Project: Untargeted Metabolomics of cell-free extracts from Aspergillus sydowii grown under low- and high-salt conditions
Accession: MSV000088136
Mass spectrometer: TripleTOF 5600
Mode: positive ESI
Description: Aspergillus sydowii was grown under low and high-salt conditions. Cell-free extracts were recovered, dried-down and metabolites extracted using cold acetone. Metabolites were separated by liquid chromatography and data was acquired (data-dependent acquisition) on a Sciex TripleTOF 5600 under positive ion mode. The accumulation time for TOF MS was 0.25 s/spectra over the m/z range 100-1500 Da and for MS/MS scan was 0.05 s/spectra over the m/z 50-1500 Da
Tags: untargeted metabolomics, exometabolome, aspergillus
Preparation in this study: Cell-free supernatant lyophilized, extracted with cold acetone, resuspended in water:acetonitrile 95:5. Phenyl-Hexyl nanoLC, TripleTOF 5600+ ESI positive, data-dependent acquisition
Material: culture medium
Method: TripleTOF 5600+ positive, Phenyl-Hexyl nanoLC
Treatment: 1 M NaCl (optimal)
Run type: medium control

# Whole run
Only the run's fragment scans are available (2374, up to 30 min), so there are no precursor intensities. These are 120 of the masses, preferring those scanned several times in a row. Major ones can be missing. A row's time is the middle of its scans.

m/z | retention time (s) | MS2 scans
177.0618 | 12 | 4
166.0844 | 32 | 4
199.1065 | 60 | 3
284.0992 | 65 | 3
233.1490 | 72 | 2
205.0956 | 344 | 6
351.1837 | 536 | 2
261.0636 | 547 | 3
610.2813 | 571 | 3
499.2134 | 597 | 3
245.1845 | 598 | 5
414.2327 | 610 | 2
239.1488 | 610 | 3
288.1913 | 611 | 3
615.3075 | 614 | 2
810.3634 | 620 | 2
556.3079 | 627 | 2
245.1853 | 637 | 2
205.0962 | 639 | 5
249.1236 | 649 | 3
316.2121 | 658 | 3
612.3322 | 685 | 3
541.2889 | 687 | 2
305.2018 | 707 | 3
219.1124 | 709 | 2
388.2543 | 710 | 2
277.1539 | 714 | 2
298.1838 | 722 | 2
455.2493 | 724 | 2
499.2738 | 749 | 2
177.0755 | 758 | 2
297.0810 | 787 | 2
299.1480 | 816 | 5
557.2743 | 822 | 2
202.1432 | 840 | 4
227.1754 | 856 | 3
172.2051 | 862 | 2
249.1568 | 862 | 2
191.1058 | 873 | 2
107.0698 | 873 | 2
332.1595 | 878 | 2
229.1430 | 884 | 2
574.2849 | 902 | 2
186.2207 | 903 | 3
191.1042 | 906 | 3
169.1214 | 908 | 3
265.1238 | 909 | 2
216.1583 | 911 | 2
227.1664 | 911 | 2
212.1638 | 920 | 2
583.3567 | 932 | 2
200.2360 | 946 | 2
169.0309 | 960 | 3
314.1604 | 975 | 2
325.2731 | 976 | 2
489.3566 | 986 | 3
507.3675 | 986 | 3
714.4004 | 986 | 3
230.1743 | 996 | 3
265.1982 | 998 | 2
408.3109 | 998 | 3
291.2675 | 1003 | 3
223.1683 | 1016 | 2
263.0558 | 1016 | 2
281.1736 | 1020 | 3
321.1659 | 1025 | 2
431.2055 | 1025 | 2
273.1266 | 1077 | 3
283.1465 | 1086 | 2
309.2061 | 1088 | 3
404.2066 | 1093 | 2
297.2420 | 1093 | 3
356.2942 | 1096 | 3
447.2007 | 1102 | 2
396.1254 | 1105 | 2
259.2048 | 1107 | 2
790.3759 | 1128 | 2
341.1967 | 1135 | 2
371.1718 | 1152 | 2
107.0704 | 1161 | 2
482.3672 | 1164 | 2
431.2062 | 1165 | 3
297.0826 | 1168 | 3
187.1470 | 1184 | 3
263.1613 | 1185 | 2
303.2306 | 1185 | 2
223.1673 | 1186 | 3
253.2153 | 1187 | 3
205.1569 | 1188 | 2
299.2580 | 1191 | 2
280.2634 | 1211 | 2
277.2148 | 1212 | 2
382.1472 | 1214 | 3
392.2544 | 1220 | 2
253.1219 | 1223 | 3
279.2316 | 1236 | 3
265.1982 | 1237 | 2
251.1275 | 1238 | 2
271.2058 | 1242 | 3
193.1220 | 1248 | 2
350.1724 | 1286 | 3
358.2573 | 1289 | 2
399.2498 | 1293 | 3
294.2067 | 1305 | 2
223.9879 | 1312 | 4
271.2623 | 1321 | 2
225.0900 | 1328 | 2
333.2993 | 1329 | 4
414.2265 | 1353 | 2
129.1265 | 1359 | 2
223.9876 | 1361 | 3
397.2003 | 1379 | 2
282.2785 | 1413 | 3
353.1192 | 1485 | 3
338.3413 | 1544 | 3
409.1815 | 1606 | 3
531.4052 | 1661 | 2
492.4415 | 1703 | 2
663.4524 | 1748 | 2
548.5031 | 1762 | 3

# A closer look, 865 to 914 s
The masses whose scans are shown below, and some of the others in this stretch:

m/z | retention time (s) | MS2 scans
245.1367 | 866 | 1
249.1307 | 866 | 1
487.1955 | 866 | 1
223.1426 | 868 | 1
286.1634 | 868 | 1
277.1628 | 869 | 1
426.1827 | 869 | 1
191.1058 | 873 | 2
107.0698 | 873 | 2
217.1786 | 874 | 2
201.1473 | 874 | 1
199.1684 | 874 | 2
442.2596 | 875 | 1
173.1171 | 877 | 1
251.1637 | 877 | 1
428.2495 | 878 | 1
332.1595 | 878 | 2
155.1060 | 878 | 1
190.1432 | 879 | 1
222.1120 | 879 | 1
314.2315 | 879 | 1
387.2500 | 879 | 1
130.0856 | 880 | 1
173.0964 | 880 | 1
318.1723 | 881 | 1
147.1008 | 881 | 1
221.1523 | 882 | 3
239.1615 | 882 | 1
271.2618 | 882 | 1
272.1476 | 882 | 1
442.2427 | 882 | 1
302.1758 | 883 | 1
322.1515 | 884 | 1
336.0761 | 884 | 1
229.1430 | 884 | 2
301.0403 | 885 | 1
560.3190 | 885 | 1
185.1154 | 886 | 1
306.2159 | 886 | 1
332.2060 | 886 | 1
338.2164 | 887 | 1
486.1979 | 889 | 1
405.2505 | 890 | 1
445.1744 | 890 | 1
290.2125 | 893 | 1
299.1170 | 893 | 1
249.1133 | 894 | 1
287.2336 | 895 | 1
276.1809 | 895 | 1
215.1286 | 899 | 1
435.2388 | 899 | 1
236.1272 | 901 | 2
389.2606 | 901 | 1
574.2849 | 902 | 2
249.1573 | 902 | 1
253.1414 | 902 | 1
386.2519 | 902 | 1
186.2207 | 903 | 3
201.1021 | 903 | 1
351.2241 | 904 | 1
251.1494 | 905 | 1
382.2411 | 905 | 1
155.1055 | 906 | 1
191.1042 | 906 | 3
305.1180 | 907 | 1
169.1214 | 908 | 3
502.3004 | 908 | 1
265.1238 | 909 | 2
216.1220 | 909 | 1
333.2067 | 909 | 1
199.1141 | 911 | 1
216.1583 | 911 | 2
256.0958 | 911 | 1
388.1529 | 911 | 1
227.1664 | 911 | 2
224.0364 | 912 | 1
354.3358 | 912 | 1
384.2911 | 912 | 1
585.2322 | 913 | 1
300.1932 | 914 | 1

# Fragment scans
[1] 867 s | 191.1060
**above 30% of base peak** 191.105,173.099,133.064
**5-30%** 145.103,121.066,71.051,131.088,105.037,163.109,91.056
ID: Composition C12H15O2+; not identified further. Another ion of the same compound would help confirm this.

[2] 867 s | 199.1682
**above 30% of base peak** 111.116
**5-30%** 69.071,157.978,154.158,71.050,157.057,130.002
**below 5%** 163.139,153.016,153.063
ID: Formula candidates: C12H23O2+ 0.38. By mass alone: 154.158 C10H20N+, 111.116 C8H15+, 69.071 C5H9+.

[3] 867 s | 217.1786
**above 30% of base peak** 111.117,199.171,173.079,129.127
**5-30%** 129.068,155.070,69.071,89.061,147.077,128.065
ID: Likely formula C12H24O3 ([M+H]+, ion C12H25O3+).
Chance of each structure for C12H24O3 [M+H]+: 0.20 CC(C)C(=O)OCC(C)(C)C(O)C(C)C; 0.03 3-hydroxy-2,4,4-trimethylpentyl 2-methylpropanoate, CC(C)C(=O)OCC(C)C(O)C(C)(C)C; 0.03 Propanoic acid, 2-methyl-, 2-ethyl-3-hydroxyhexyl ester, CCCC(O)C(CC)COC(=O)C(C)C; 0.74 none of these
Assigned peaks: 69.071 C5H9+; 111.117 C8H15+; 129.127 C8H17O+ (C4H8O2 lost); 199.171 C12H23O2+ (H2O lost)

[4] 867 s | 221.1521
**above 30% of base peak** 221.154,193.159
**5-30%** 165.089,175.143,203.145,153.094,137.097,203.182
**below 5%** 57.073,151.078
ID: Likely formula C14H20O2 ([M+H]+, ion C14H21O2+).
Chance of each structure for C14H20O2 [M+H]+: 0.16 2,6-Di-tert-butyl-1,4-benzoquinone, CC(C)(C)C1=CC(=O)C=C(C(C)(C)C)C1=O; 0.11 3,5-Di-tert-butyl-o-benzoquinone, CC(C)(C)C1=CC(=O)C(=O)C(C(C)(C)C)=C1; 0.05 CC(C)(C)C1=CC(=O)C(C(C)(C)C)=CC1=O; 0.68 none of these
Assigned peaks: 137.097 C9H13O+ (C5H8O lost); 165.089 C10H13O2+ (C4H8 lost); 193.159 C13H21O+ (CO lost); 203.145 C14H19O+ (H2O lost); 221.154 C14H21O2+ (precursor)

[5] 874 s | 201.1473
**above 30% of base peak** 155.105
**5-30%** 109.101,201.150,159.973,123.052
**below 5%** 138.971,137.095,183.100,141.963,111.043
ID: Formula candidates: C11H21O3+ 0.26. Losses from the precursor: C2H6O to 155.105.

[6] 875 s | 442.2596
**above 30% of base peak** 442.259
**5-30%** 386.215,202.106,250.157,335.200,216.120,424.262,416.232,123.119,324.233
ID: By mass alone: 123.119 C9H15+.

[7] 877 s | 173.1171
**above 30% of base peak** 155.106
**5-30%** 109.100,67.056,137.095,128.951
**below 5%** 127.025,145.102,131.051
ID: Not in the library, but it fragments like swainsonine (OC1CN2CCCC(O)C2C1O) offset by -0.9952 = +CH -N. (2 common, 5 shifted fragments) That gives C9H16O3 ([M+H]+). The scaffold is a hypothesis.
Assigned peaks: 67.056 C5H7+; 109.100 C8H13+ (CH2O2 + H2O lost); 137.095 C9H13O+ (2 H2O lost); 155.106 C9H15O2+ (H2O lost)

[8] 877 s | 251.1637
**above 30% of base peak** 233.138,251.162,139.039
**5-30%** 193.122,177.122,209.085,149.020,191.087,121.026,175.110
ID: Likely formula C15H22O3 ([M+H]+, ion C15H23O3+).

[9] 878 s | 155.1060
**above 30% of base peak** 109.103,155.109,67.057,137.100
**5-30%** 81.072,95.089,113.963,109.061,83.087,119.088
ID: Comes out with scan 7, and together they fit one molecule, C9H16O3, as [M+H]+ there and [M+H-H2O]+ here. From this scan alone: By mass alone: 83.087 C6H11+, 81.072 C6H9+.

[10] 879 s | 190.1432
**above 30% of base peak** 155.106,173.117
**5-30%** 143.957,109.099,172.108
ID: Appears at about the same time as scan 7, and together they fit one molecule, C9H16O3, as [M+H]+ there and [M+NH4]+ here. That would make the ion C9H20NO3+.
Chance of each structure for C9H16O3 [M+NH4]+: 0.14 8-oxo-nonanoic acid, CC(=O)CCCCCCC(=O)O; 0.04 FA 9:1+1O, O=CCCCCCCCC(=O)O; 0.82 none of these
Assigned peaks: 155.106 C9H15O2+ (H2O + NH3 lost); 173.117 C9H17O3+ (NH3 lost)

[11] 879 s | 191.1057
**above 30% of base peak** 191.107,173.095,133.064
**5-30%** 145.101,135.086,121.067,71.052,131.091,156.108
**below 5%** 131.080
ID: Likely formula C12H14O2 ([M+H]+, ion C12H15O2+).
Chance of each structure for C12H14O2 [M+H]+: 0.13 1-phenylhexane-1,5-dione, CC(=O)CCCC(=O)c1ccccc1; 0.87 none of these
Assigned peaks: 121.067 C8H9O+ (C4H6O lost); 133.064 C9H9O+ (C3H6O lost); 145.101 C11H13+ (CH2O2 lost); 173.095 C12H13O+ (H2O lost); 191.107 C12H15O2+ (precursor)

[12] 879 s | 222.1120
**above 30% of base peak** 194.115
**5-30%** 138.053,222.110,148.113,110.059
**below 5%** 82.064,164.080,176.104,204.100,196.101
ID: Composition C12H16NO3+; not identified further. This scan alone may not settle the call.

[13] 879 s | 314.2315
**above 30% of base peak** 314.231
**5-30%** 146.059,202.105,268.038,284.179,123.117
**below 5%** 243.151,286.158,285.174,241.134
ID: Unassigned.

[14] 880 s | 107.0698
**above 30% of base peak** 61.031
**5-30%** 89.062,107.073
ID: Likely formula C4H10O3 ([M+H]+, ion C4H11O3+). Some main peaks are unassigned, so the spectrum may be mixed.

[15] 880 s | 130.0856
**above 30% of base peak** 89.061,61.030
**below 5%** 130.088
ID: Composition C6H12NO2+; not identified further.
Assigned peaks: 89.061 C4H9O2+ (C2H3N lost)

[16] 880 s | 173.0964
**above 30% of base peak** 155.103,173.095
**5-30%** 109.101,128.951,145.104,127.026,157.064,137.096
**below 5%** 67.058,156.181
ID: Tentative composition C12H13O+. Another ion of the same compound would help confirm this. Some main peaks are unassigned, so the spectrum may be mixed.

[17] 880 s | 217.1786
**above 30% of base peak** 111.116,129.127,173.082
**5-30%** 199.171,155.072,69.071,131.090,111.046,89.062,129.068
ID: Likely formula C12H24O3 ([M+H]+, ion C12H25O3+).
Chance of each structure for C12H24O3 [M+H]+: 0.20 CC(C)C(=O)OCC(C)(C)C(O)C(C)C; 0.03 3-hydroxy-2,4,4-trimethylpentyl 2-methylpropanoate, CC(C)C(=O)OCC(C)C(O)C(C)(C)C; 0.03 Propanoic acid, 2-methyl-, 2-ethyl-3-hydroxyhexyl ester, CCCC(O)C(CC)COC(=O)C(C)C; 0.74 none of these
Assigned peaks: 69.071 C5H9+; 111.116 C8H15+; 129.127 C8H17O+ (C4H8O2 lost); 199.171 C12H23O2+ (H2O lost)

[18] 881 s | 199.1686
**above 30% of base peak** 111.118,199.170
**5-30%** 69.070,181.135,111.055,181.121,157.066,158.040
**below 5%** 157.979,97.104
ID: Composition C12H23O2+; not identified further.
Assigned peaks: 69.070 C5H9+; 111.118 C8H15+ (C4H8O2 lost); 199.170 C12H23O2+ (precursor)

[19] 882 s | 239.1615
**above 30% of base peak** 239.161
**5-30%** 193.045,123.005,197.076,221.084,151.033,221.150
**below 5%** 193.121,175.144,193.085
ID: Losses from the precursor: H2O to 221.150, C2H6O to 193.121, CH2O2 + H2O to 175.144.

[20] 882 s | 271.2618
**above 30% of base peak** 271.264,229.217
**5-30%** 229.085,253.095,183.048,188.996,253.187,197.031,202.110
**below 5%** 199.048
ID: Likely formula C17H34O2 ([M+H]+, ion C17H35O2+).

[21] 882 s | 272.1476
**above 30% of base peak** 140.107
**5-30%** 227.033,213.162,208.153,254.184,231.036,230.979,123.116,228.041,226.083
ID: Formula candidates: C13H22NO5+ 0.57. If right, neutral C13H21NO5, [M+H]+. If C13H22NO5+: assigned product ions: 140.107 C8H14NO+, 123.116 C9H15+. Losses from the precursor: C5H8O4 to 140.107.

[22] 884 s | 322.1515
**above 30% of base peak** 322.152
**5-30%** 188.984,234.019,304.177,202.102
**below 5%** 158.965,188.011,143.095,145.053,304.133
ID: No confident match or formula.

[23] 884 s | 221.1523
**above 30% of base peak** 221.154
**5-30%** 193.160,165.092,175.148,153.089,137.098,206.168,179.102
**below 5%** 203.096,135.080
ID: Likely formula C14H20O2 ([M+H]+, ion C14H21O2+). This scan alone may not settle the call.
Chance of each structure for C14H20O2 [M+H]+: 0.22 2,6-Di-tert-butyl-1,4-benzoquinone, CC(C)(C)C1=CC(=O)C=C(C(C)(C)C)C1=O; 0.07 3,5-Di-tert-butyl-o-benzoquinone, CC(C)(C)C1=CC(=O)C(=O)C(C(C)(C)C)=C1; 0.04 CC(C)(C)C1=CC(=O)C(C(C)(C)C)=CC1=O; 0.67 none of these
Assigned peaks: 135.080 C9H11O+ (C5H10O lost); 137.098 C9H13O+ (C5H8O lost); 153.089 C9H13O2+ (C5H8 lost); 165.092 C10H13O2+ (C4H8 lost); 175.148 C13H19+ (CH2O2 lost); 193.160 C13H21O+ (CO lost); 221.154 C14H21O2+ (precursor)

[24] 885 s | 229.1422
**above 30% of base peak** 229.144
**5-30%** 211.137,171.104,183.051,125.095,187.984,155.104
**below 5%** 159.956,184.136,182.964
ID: Tentative composition C12H21O4+. Another ion of the same compound would help confirm this.

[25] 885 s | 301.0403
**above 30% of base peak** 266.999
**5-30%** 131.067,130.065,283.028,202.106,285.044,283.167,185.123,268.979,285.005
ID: Reads as siloxane background ion.

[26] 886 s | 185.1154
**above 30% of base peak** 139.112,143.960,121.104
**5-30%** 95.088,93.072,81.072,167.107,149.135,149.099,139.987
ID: Losses from the precursor: H2O to 167.107, CH2O2 to 139.112.

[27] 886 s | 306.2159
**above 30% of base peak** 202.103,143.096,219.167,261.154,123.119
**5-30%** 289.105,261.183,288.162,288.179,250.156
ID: Losses from the precursor: C4H8 to 250.156. By mass alone: 123.119 C9H15+.

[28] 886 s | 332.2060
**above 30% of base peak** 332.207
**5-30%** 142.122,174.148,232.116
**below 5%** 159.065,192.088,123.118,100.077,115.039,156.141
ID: Tentative composition C16H30NO6+.
Assigned peaks: 100.077 C5H10NO+; 115.039 C5H7O3+; 123.118 C9H15+; 142.122 C8H16NO+; 159.065 C7H11O4+; 174.148 C9H20NO2+; 192.088 C7H14NO5+; 232.116 C10H18NO5+; 332.207 C16H30NO6+ (precursor)

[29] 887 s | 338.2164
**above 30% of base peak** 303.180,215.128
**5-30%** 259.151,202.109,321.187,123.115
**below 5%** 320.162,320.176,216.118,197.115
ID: Likely formula C15H28O7 ([M+NH4]+, ion C15H32NO7+).
Chance of each structure for C15H28O7 [M+NH4]+: 0.20 O=C(O)CCCCCCCC(=O)OCCOCCOCCO (in silico); 0.03 O=C(CCCCCCCC(=O)OCCOCCO)OCCO (in silico); 0.77 none of these
Assigned peaks: 123.115 C9H15+; 259.151 C13H23O5+; 303.180 C15H27O6+ (H2O + NH3 lost); 321.187 C15H29O7+ (NH3 lost)

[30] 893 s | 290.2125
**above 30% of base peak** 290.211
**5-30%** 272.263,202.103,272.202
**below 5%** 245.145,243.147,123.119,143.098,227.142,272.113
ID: Losses from the precursor: H2O to 272.202.

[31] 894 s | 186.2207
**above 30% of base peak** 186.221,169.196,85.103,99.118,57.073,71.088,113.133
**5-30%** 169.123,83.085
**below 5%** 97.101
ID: Composition C12H28N+; not identified further.
Assigned peaks: 83.085 C6H11+; 85.103 C6H13+; 97.101 C7H13+; 99.118 C7H15+ (C5H13N lost); 113.133 C8H17+ (C4H11N lost); 169.196 C12H25+ (NH3 lost); 186.221 C12H28N+ (precursor)

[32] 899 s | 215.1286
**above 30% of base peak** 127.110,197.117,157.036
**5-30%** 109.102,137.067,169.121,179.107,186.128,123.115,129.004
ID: Losses from the precursor: H2O to 197.117, 2 H2O to 179.107. By mass alone: 109.102 C8H13+.

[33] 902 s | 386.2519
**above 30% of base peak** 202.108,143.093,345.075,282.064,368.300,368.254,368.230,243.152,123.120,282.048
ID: Unknown.

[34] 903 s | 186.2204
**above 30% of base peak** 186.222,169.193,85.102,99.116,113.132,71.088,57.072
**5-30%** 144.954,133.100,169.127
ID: Composition C12H28N+; not identified further.
Assigned peaks: 85.102 C6H13+; 99.116 C7H15+ (C5H13N lost); 113.132 C8H17+ (C4H11N lost); 169.193 C12H25+ (NH3 lost); 186.222 C12H28N+ (precursor)

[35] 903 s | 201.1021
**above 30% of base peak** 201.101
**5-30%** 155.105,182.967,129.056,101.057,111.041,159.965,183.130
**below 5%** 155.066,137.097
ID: No annotation.

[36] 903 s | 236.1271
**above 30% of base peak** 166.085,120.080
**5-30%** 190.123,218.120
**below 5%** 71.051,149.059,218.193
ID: Phe-C4:0, C13H17NO3, [M+H]+, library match (level 2). SMILES CCCC(=O)NC(Cc1ccccc1)C(=O)O.
Assigned peaks: 71.051 C4H7O+ (piece *C(=O)CCC); 120.080 C8H10N+ phenylalanine immonium; 149.059 C9H9O2+ (piece *C(Cc1ccccc1)C(=O)O); 166.085 C9H12NO2+ (piece *NC(Cc1ccccc1)C(=O)O); 190.123 C12H16NO+ (CH2O2 lost)

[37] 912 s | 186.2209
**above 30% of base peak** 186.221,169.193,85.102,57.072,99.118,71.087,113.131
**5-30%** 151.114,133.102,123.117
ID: Composition C12H28N+; not identified further.
Assigned peaks: 71.087 C5H11+; 85.102 C6H13+; 99.118 C7H15+ (C5H13N lost); 113.131 C8H17+ (C4H11N lost); 169.193 C12H25+ (NH3 lost); 186.221 C12H28N+ (precursor)

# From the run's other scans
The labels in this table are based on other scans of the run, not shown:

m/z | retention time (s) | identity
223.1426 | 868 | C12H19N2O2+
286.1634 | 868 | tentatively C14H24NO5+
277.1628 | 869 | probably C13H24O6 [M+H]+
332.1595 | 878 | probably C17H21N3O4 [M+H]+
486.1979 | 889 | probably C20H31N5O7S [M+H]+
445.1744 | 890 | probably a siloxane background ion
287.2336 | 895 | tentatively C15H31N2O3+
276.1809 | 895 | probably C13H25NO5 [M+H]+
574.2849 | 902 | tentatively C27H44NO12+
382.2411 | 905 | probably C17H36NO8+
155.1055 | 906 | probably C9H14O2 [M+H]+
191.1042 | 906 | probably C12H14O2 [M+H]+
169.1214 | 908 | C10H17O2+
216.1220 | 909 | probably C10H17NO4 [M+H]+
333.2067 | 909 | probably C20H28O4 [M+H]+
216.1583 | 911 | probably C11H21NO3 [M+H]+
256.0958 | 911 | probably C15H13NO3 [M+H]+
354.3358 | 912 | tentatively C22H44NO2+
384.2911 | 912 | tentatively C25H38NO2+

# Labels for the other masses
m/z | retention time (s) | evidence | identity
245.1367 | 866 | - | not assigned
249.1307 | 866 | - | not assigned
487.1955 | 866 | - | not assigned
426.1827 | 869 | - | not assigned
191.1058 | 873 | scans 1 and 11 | probably C12H14O2 [M+H]+
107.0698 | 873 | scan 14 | probably C4H10O3 [M+H]+ (the spectrum may be mixed)
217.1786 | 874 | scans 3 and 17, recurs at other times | probably C12H24O3 [M+H]+ (perhaps background, or a peak's tail)
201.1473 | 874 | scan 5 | not assigned
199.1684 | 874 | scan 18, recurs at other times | C12H23O2+ (perhaps background, or a peak's tail)
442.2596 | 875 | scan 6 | not assigned
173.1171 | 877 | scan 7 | probably C9H16O3 [M+H]+
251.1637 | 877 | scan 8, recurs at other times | probably C15H22O3 [M+H]+ (perhaps background, or a peak's tail)
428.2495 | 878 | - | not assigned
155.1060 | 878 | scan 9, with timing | probably [M+H-H2O]+ of the molecule that gives 173.1171 (C9H16O3)
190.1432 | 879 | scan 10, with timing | probably [M+NH4]+ of the molecule that gives 173.1171 (C9H16O3)
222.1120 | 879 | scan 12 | probably C12H16NO3+
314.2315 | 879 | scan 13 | not assigned
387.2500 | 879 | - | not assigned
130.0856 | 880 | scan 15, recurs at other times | C6H12NO2+ (perhaps background, or a peak's tail)
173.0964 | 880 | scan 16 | tentatively C12H13O+ (the spectrum may be mixed)
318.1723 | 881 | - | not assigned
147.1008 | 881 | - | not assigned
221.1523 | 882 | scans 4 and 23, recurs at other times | probably C14H20O2 [M+H]+ (perhaps background, or a peak's tail)
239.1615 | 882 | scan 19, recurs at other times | not assigned (perhaps background, or a peak's tail)
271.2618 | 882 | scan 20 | probably C17H34O2 [M+H]+
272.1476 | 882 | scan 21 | not assigned
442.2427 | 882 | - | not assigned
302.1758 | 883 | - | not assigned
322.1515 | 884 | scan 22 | not assigned
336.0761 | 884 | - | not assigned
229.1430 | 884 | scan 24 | tentatively C12H21O4+
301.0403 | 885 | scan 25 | probably a siloxane background ion
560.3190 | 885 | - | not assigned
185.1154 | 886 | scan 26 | not assigned
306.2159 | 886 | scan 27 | not assigned
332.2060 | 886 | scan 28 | tentatively C16H30NO6+
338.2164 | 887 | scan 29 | probably C15H28O7 [M+NH4]+
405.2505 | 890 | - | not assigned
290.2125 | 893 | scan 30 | not assigned
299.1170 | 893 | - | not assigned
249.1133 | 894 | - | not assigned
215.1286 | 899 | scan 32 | not assigned
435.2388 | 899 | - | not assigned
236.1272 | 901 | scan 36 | putatively Phe-C4:0, C13H17NO3 [M+H]+
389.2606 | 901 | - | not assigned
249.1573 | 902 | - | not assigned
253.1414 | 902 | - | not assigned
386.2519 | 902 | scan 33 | not assigned
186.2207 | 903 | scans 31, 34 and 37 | C12H28N+
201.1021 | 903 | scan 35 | not assigned
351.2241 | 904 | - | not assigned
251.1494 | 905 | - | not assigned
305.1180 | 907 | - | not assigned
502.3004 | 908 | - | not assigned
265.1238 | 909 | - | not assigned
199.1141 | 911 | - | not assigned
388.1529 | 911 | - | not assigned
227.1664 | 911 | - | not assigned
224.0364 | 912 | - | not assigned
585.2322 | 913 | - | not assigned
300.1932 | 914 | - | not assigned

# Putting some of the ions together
- At 877 s, 3 masses probably come from one molecule, C9H16O3: 173.1171 [M+H]+, 190.1432 [M+NH4]+ and 155.1060 [M+H-H2O]+.